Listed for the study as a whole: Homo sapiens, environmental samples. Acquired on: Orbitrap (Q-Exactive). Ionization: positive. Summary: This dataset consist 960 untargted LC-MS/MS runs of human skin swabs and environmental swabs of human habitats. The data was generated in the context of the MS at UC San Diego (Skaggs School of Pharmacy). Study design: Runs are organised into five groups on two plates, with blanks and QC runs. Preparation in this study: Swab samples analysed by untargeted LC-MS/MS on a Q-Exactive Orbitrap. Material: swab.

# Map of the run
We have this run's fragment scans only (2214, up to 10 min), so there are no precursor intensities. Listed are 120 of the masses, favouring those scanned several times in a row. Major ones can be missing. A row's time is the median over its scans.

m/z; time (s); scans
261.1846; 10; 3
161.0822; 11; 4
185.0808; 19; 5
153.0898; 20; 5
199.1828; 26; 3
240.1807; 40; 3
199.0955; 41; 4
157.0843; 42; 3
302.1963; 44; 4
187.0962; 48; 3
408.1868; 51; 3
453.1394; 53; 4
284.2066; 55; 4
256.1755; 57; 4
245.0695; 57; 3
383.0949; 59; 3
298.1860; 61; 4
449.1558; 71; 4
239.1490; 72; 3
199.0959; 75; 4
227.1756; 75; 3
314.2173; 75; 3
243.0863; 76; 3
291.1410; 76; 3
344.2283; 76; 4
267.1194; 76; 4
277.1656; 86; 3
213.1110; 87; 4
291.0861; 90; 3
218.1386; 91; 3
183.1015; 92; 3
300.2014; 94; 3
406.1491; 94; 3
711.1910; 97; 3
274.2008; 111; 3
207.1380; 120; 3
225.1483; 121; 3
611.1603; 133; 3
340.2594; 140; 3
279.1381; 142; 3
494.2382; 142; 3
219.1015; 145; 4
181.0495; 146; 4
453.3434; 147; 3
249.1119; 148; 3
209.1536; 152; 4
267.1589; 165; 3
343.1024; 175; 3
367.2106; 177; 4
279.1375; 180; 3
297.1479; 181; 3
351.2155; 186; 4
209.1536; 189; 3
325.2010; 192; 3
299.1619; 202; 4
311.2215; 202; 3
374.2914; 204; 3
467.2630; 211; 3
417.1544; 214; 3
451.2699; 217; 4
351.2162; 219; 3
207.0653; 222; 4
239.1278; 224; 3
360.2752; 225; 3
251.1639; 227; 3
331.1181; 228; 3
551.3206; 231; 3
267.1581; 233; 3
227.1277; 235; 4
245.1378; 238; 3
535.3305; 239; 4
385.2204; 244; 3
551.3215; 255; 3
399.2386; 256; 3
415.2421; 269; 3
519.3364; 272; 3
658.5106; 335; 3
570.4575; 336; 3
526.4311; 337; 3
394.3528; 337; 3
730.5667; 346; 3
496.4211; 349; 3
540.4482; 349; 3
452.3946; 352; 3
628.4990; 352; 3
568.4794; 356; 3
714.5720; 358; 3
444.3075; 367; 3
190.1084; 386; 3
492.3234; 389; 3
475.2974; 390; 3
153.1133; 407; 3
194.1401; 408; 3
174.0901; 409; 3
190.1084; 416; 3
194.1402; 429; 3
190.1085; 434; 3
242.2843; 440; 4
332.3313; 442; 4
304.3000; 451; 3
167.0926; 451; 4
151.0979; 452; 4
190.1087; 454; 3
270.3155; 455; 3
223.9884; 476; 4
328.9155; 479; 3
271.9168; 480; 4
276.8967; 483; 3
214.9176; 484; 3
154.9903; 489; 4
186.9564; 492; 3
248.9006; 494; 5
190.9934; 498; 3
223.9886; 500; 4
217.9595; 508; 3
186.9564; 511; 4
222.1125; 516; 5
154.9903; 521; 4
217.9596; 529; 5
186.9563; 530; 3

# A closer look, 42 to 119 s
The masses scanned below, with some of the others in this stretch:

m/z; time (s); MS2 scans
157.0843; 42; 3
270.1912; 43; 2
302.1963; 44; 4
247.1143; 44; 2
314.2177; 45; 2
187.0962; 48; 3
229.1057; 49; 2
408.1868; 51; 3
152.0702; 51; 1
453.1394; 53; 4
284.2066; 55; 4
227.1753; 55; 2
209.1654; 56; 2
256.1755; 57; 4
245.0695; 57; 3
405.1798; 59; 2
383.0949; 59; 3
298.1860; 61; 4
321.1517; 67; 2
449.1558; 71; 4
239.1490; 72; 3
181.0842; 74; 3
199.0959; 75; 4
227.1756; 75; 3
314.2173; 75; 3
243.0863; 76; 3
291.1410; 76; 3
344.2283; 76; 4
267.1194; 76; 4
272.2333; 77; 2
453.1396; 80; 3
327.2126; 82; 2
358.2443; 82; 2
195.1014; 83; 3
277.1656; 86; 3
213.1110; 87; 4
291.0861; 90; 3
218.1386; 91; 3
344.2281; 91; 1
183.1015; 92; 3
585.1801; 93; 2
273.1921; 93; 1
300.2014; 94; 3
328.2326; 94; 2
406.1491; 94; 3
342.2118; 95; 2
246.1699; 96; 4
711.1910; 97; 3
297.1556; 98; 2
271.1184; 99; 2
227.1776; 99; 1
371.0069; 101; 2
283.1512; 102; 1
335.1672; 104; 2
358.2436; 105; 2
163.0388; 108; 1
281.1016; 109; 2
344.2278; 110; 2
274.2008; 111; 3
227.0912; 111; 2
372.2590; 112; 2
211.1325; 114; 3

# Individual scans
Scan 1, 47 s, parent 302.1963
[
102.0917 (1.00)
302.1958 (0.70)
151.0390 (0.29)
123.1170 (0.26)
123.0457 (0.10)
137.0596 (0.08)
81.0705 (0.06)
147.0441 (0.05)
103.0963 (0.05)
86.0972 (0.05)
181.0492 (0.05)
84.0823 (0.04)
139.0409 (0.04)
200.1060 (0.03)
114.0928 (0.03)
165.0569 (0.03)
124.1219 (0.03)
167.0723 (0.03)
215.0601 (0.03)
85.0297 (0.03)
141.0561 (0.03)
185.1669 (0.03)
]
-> [M+H]+ of C15H27NO5, probably CC1(C)CC(OC(=O)CCC(=O)O)CC(C)(C)N1CCO.
Peak assignments:
  81.0705 C6H9+
  86.0972 C5H12N+
  102.0917 C5H12NO+
  123.1170 C9H15+
  137.0596 C8H9O2+
  147.0441 C9H7O2+
  151.0390 C8H7O3+
  302.1958 precursor
Possible structures for C15H27NO5 [M+H]+ (probability):
  CC1(C)CC(OC(=O)CCC(=O)O)CC(C)(C)N1CCO: 70%
  not listed: 30%

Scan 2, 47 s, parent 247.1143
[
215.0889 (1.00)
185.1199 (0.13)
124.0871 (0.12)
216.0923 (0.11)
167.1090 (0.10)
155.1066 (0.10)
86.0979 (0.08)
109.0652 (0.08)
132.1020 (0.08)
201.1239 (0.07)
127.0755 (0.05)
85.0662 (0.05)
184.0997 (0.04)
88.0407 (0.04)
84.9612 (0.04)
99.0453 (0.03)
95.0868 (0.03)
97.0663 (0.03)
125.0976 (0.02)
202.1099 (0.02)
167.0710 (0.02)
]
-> Precursor loses CH4O to 215.0889. Small ions: 109.0652 C7H9O+.

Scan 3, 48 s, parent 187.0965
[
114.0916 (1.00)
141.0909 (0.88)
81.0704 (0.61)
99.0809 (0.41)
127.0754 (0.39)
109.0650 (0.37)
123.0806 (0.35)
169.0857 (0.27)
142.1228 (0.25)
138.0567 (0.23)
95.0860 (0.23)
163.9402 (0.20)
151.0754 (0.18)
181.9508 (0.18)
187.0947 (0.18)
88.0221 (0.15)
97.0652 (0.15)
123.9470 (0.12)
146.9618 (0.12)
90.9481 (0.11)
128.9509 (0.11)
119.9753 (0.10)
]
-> Ion C9H15O4+, likely [M+H]+ of C9H14O4; structure open.
Peak assignments:
  81.0704 C6H9+
  95.0860 C7H11+ loss of C2H4O4
  97.0652 C6H9O+ loss of C3H6O3
  99.0809 C6H11O+ loss of C3H4O3
  109.0650 C7H9O+ loss of C2H6O3
  123.0806 C8H11O+ loss of CH2O2 + H2O
  127.0754 C7H11O2+ loss of C2H4O2
  141.0909 C8H13O2+ loss of CH2O2
  151.0754 C9H11O2+ loss of 2 H2O
  169.0857 C9H13O3+ loss of H2O
  187.0947 precursor

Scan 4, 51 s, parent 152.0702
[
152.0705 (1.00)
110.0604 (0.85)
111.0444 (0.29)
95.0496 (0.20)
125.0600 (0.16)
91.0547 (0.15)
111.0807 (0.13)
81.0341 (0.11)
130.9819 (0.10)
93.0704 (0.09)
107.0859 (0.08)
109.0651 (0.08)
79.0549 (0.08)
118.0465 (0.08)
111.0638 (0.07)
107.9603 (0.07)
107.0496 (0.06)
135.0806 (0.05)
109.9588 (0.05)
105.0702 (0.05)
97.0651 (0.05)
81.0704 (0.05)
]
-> Ion formula C8H10NO2+; adduct and structure open.
Peak assignments:
  79.0549 C6H7+ loss of C2H3NO2
  81.0341 C5H5O+ loss of C3H5NO
  81.0704 C6H9+ loss of C2HNO2
  91.0547 C7H7+ loss of CH3NO2
  93.0704 C7H9+ loss of CHNO2
  95.0496 C6H7O+ loss of C2H3NO
  97.0651 C6H9O+ loss of C2HNO
  107.0496 C7H7O+ loss of CH3NO
  109.0651 C7H9O+ loss of HNCO
  110.0604 C6H8NO+ loss of C2H2O
  111.0444 C6H7O2+ loss of C2H3N
  125.0600 C7H9O2+ loss of HCN
  152.0705 precursor

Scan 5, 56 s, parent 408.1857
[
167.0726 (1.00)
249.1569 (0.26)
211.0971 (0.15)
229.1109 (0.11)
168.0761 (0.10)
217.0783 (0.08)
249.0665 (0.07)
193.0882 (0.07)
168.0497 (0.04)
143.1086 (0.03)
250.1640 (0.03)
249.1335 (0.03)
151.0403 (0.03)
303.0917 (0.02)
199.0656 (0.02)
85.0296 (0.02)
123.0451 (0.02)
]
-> Ion formula C17H30NO10+; adduct and structure open.
Peak assignments:
  167.0726 C12H9N+•
  211.0971 C11H15O4+

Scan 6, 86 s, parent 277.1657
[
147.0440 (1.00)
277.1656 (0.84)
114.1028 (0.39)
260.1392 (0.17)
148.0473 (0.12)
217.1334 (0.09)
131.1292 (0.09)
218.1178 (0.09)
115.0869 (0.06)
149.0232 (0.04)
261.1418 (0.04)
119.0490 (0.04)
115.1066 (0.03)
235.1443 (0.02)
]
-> [M+H]+, C14H20N4O2, c1cc(C=CC(=O)NCCCCN=C(N)N)ccc1O, Coumaroyl agmatine [level 2]. Class: Cinnamic acids and derivatives.
Peak assignments:
  114.1028 C5H12N3+
  115.0869 C5H11N2O+
  119.0490 C8H7O+
  131.1292 C5H15N4+
  147.0440 C9H7O2+ coumaroyl acylium
  217.1334 C13H17N2O+ loss of CH4N2O
  218.1178 C13H16NO2+ loss of CH5N3
  235.1443 C13H19N2O2+ loss of CH2N2
  260.1392 C14H18N3O2+ loss of NH3
  277.1656 precursor

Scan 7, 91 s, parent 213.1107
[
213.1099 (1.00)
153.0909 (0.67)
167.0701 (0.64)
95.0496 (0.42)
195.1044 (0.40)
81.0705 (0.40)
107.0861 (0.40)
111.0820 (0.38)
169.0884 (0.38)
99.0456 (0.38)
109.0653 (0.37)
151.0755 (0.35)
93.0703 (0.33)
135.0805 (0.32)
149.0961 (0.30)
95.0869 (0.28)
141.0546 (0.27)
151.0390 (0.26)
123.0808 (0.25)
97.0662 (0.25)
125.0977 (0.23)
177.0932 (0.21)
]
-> Precursor loses C2H6O to 167.0701, C2H4O2 to 153.0909, CH2O2 + H2O to 149.0961. Small ions: 151.0755 C9H11O2+, 149.0961 C10H13O+, 141.0546 C7H9O3+, 135.0805 C9H11O+, 123.0808 C8H11O+, 109.0653 C7H9O+, 107.0861 C8H11+, 95.0496 C6H7O+, 93.0703 C7H9+, 81.0705 C6H9+.

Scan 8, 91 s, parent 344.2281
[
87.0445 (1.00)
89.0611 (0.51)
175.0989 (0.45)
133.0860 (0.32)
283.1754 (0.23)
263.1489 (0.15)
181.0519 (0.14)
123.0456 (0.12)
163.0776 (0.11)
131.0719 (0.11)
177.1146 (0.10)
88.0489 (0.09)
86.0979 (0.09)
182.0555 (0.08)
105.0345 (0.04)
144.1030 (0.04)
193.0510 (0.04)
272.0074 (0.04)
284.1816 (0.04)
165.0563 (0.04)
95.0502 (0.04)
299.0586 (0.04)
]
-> Ion formula C14H34NO8+; adduct and structure open. Likely class: Organooxygen compounds. A better scan would help confirm this.
Peak assignments:
  87.0445 C4H7O2+
  105.0345 C7H5O+
  133.0860 C6H13O3+
  175.0989 C11H13NO+•
  177.1146 C11H15NO+•
  263.1489 C12H23O6+
  283.1754 C12H27O7+ loss of C2H7NO

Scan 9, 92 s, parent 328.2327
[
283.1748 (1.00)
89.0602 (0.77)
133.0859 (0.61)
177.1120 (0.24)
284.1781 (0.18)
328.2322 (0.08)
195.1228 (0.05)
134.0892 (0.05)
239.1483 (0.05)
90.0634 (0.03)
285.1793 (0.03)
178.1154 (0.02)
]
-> [M+NH4]+ of C14H30O7; best candidate, uncertain: CCOCCOCCOCCOCCOCCOCCO. Likely class: Organooxygen compounds.
Peak assignments:
  89.0602 C4H9O2+
  133.0859 C6H13O3+
  177.1120 C8H17O4+
  195.1228 C8H19O5+
  239.1483 C10H23O6+ loss of C4H11NO
  283.1748 C12H27O7+ loss of C2H7N
  328.2322 precursor
Possible structures for C14H30O7 [M+NH4]+ (probability):
  CCOCCOCCOCCOCCOCCOCCO: 62%
  not listed: 38%

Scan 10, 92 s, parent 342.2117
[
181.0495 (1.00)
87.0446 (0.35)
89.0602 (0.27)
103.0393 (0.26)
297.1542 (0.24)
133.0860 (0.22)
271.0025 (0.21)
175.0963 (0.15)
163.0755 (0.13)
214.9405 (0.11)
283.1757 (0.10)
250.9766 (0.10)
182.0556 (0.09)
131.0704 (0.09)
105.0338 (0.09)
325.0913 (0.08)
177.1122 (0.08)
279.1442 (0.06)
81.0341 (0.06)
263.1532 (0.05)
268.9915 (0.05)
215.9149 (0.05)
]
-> Ion C14H32NO8+, likely [M+NH4]+ of C14H28O8; structure open.
Peak assignments:
  81.0341 C5H5O+
  87.0446 C4H7O2+
  89.0602 C4H9O2+
  103.0393 C4H7O3+
  105.0338 C7H5O+
  131.0704 C6H11O3+
  133.0860 C6H13O3+
  163.0755 C10H11O2+
  175.0963 C8H15O4+
  177.1122 C8H17O4+
  181.0495 C9H9O4+
  279.1442 C12H23O7+
  283.1757 C12H27O7+ loss of C2H5NO
  297.1542 C12H25O8+ loss of C2H7N

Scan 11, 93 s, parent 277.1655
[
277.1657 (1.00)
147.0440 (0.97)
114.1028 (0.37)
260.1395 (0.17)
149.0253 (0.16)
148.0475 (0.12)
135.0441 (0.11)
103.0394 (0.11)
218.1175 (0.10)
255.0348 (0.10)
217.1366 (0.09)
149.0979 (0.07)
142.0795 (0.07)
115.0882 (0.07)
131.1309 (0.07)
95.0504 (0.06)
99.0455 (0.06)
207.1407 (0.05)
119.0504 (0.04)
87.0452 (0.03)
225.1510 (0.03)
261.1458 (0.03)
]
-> Likely Coumaroyl agmatine, NC(N)=NCCCCNC(=O)C=Cc1ccc(O)cc1 or a close isomer (C14H20N4O2, [M+H]+). Likely class: Cinnamic acids and derivatives.
Peak assignments:
  114.1028 C5H12N3+
  135.0441 C8H7O2+
  147.0440 C9H7O2+
  218.1175 C13H16NO2+ loss of CH5N3
  260.1395 C14H18N3O2+ loss of NH3
  277.1657 precursor
Possible structures for C14H20N4O2 [M+H]+ (probability):
  Coumaroyl agmatine, NC(N)=NCCCCNC(=O)C=Cc1ccc(O)cc1: 46%
  not listed: 54%

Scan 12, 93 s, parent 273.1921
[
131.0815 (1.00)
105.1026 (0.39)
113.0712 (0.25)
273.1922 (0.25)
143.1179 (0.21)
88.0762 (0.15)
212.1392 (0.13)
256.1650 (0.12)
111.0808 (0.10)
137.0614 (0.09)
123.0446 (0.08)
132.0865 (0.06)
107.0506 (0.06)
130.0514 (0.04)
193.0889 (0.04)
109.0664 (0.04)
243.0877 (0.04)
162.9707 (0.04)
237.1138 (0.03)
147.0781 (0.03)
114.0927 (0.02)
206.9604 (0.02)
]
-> Ion C12H25N4O3+, likely [M+H]+ of C12H24N4O3; structure open.
Peak assignments:
  88.0762 C4H10NO+
  105.1026 C4H13N2O+
  111.0808 C7H11O+
  113.0712 C5H9N2O+
  123.0446 C7H7O2+
  131.0815 C5H11N2O2+
  143.1179 C7H15N2O+
  212.1392 C10H18N3O2+ loss of C2H7NO
  256.1650 C12H22N3O3+ loss of NH3
  273.1922 precursor
Possible structures for C12H24N4O3 [M+H]+ (probability):
  CC(C)N(CCCN)C(=O)N1CC(N)C(C(=O)O)C1: 14%
  not listed: 86%

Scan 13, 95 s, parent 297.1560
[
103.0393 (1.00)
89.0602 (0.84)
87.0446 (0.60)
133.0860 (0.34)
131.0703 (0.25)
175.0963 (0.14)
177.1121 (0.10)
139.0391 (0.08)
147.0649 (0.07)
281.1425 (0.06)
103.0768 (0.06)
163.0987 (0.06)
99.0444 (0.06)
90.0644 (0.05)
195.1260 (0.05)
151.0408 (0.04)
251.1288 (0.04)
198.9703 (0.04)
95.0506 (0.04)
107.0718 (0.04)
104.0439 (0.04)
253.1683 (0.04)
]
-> Reads as magnesium adduct ion (MgC17H23NO2+).

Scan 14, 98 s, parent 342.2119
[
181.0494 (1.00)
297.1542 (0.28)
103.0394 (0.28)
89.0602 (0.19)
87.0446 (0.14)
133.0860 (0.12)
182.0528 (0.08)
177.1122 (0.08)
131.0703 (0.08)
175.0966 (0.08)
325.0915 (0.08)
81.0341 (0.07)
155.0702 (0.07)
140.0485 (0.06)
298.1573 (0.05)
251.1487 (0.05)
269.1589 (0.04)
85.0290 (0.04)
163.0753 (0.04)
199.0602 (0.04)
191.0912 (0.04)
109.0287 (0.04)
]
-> Tentative composition C14H32NO8+.
Peak assignments:
  81.0341 C5H5O+
  85.0290 C4H5O2+
  87.0446 C4H7O2+
  89.0602 C4H9O2+
  103.0394 C4H7O3+
  131.0703 C6H11O3+
  133.0860 C6H13O3+
  155.0702 C8H11O3+
  163.0753 C10H11O2+
  175.0966 C8H15O4+
  177.1122 C8H17O4+
  181.0494 C9H9O4+
  251.1487 C11H23O6+ loss of C3H9NO2
  269.1589 C11H25O7+ loss of C3H7NO
  297.1542 C12H25O8+ loss of C2H7N

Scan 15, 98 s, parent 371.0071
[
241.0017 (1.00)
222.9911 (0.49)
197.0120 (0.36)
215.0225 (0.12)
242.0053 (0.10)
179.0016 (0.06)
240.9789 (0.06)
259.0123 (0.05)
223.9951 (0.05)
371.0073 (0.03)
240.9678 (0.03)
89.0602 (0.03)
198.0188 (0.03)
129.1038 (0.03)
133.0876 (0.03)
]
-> Reads as metal adduct ion.

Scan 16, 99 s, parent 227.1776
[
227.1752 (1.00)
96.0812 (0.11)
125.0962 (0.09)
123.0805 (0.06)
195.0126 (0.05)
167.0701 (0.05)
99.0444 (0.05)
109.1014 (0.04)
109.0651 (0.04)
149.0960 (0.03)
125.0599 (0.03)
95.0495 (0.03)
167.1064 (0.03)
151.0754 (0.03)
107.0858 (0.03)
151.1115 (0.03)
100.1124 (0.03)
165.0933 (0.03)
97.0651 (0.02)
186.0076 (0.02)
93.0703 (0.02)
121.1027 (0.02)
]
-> Small ions: 109.1014 C8H13+, 109.0651 C7H9O+, 107.0858 C8H11+, 100.1124 C6H14N+, 99.0444 C5H7O2+, 97.0651 C6H9O+, 96.0812 C6H10N+, 95.0495 C6H7O+, 93.0703 C7H9+.

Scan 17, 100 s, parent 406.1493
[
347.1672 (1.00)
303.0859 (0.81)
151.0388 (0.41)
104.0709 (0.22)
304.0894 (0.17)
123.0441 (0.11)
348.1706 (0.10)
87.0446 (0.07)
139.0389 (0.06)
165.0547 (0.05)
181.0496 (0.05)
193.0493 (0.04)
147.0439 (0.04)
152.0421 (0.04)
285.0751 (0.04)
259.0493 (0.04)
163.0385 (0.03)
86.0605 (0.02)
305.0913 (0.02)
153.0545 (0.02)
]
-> Ion C20H24NO8+, likely [M+H]+ of C20H23NO8; structure open.
Peak assignments:
  87.0446 C4H7O2+
  104.0709 C4H10NO2+
  123.0441 C7H7O2+
  139.0389 C7H7O3+
  147.0439 C9H7O2+
  151.0388 C8H7O3+
  165.0547 C9H9O3+
  181.0496 C9H9O4+
  193.0493 C10H9O4+
  303.0859 C16H15O6+
Possible structures for C20H23NO8 [M+H]+ (probability):
  O=C(O)CCCNCc1c(O)cc(O)c2c1OC(c1ccc(O)c(O)c1)C(O)C2 (in silico): 14%
  not listed: 86%

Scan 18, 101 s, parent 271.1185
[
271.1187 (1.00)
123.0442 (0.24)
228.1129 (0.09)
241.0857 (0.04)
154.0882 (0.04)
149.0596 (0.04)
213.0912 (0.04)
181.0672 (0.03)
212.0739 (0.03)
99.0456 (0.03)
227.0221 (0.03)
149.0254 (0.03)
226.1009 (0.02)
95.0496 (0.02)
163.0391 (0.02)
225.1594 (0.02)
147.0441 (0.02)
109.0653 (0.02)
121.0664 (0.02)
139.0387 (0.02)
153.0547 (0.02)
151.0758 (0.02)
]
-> Formula candidates: C14H15N4O2+, score 0.21. Precursor loses HNCO to 228.1129. Small ions: 153.0547 C8H9O3+, 151.0758 C9H11O2+, 139.0387 C7H7O3+, 123.0442 C7H7O2+, 109.0653 C7H9O+, 95.0496 C6H7O+.

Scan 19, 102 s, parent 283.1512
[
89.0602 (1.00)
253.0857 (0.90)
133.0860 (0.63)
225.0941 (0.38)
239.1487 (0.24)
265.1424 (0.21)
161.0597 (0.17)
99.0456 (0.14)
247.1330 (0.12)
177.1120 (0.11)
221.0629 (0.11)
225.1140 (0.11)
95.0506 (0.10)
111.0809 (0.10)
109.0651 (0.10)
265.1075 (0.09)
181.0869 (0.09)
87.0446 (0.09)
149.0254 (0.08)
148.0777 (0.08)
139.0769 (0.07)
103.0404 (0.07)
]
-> Small ions: 133.0860 C6H13O3+, 111.0809 C7H11O+, 89.0602 C4H9O2+, 87.0446 C4H7O2+. Commonly read as 133.0860 (polyethylene glycol unit), 89.0602 (polyethylene glycol unit), though other structures fit.

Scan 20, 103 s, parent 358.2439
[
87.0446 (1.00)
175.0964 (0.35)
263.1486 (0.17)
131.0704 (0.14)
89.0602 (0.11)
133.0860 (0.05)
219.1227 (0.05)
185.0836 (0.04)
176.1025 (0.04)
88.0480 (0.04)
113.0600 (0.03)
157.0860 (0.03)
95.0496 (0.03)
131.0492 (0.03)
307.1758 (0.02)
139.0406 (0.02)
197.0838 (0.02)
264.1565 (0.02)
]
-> Tentative composition C15H36NO8+. A better scan would help confirm this.
Peak assignments:
  87.0446 C4H7O2+
  89.0602 C4H9O2+
  131.0704 C6H11O3+
  133.0860 C6H13O3+
  175.0964 C8H15O4+
  263.1486 C12H23O6+

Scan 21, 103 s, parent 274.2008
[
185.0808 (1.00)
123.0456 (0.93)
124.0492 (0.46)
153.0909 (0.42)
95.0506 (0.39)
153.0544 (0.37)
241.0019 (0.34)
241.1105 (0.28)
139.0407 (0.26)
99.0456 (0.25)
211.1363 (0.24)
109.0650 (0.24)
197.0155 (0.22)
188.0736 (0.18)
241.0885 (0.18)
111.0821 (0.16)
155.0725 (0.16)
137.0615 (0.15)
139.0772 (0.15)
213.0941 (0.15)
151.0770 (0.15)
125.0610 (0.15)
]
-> Tentative composition C14H28NO4+. A better scan would help confirm this. Some main peaks are unassigned, so the spectrum may be mixed.

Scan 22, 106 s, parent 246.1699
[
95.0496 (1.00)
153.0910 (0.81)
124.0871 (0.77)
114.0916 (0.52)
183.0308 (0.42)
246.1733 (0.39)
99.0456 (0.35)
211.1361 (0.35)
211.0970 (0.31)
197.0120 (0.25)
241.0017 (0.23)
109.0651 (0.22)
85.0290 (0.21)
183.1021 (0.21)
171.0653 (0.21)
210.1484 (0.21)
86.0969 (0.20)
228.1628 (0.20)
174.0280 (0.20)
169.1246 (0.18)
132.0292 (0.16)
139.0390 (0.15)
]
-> Ion formula C12H24NO4+; adduct and structure open.

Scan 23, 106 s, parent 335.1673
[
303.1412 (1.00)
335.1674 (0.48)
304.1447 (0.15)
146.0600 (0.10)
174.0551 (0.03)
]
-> Formula candidates: C19H27O3S+, score 0.28. Precursor loses CH4O to 303.1412.

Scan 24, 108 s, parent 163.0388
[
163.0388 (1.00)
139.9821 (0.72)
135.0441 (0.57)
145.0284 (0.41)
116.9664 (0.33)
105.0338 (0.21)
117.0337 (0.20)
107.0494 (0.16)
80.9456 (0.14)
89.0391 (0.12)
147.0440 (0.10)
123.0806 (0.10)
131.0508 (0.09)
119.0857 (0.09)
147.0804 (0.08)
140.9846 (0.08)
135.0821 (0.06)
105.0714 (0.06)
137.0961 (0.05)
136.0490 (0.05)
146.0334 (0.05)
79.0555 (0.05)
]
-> Ion C9H7O3+, likely [M+H]+ of C9H6O3; structure open.

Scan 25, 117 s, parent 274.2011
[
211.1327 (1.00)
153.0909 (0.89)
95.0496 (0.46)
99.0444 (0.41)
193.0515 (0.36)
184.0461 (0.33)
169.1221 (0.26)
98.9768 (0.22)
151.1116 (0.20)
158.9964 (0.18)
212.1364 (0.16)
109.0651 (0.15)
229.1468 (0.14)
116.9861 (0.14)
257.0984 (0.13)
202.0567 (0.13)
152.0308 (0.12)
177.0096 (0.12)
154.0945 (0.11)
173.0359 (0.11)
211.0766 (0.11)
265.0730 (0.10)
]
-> Ion C14H28NO4+, likely [M+NH4]+ of C14H24O4; structure open.

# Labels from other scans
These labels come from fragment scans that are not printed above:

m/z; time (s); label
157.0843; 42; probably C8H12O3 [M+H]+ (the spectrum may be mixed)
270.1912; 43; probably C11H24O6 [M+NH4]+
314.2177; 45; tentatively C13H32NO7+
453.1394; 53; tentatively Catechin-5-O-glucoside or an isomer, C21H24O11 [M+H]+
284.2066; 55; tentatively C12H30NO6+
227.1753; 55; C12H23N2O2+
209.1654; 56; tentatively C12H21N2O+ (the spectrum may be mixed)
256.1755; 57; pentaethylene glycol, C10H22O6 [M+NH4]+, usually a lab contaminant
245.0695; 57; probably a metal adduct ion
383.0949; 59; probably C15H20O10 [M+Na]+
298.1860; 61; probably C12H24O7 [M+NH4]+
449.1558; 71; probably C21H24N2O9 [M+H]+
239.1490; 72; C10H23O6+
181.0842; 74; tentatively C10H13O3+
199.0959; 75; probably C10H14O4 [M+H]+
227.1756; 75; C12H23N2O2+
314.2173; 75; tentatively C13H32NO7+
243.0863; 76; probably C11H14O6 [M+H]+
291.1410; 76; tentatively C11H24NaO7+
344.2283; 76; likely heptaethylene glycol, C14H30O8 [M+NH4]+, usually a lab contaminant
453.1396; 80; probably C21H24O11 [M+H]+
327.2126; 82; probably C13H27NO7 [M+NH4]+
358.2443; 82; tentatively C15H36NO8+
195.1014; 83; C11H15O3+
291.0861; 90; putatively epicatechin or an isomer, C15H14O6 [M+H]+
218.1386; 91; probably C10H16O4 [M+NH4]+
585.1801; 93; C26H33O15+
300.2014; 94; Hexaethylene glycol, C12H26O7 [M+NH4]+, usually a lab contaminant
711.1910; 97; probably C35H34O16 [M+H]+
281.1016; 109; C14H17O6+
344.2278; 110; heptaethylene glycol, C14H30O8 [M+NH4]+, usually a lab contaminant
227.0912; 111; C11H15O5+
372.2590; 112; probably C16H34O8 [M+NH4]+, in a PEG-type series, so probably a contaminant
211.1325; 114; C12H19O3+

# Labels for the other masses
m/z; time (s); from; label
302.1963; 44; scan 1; likely CC1(C)CC(OC(=O)CCC(=O)O)CC(C)(C)N1CCO, C15H27NO5 [M+H]+, usually a lab contaminant
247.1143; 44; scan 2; unlabelled
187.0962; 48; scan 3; probably C9H14O4 [M+H]+
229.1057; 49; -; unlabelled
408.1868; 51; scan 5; C17H30NO10+
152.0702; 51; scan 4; C8H10NO2+
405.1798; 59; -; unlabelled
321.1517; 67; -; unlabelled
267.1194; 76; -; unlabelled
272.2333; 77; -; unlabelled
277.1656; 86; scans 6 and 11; putatively Coumaroyl agmatine, C14H20N4O2 [M+H]+
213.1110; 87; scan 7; unlabelled
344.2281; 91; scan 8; probably C14H34NO8+
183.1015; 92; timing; probably [M+H-H2O]+ of the molecule that gives 218.1386 (C10H16O4)
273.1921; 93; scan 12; probably C12H24N4O3 [M+H]+
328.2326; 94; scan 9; tentatively CCOCCOCCOCCOCCOCCOCCO, C14H30O7 [M+NH4]+, usually a lab contaminant
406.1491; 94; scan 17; probably C20H23NO8 [M+H]+
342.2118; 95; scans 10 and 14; probably C14H28O8 [M+NH4]+
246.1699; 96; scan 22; probably C12H24NO4+
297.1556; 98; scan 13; probably a magnesium adduct ion
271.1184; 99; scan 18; unlabelled
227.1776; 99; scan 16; unlabelled
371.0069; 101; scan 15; probably a metal adduct ion
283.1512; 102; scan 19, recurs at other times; unlabelled (perhaps background, or a peak's tail)
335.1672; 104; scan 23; unlabelled
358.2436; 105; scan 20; tentatively C15H36NO8+
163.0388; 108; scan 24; probably C9H6O3 [M+H]+
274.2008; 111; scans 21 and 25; probably C14H24O4 [M+NH4]+

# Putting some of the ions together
- At 91 s, 2 masses probably come from one molecule, C10H16O4: 218.1386 [M+NH4]+ and 183.1015 [M+H-H2O]+.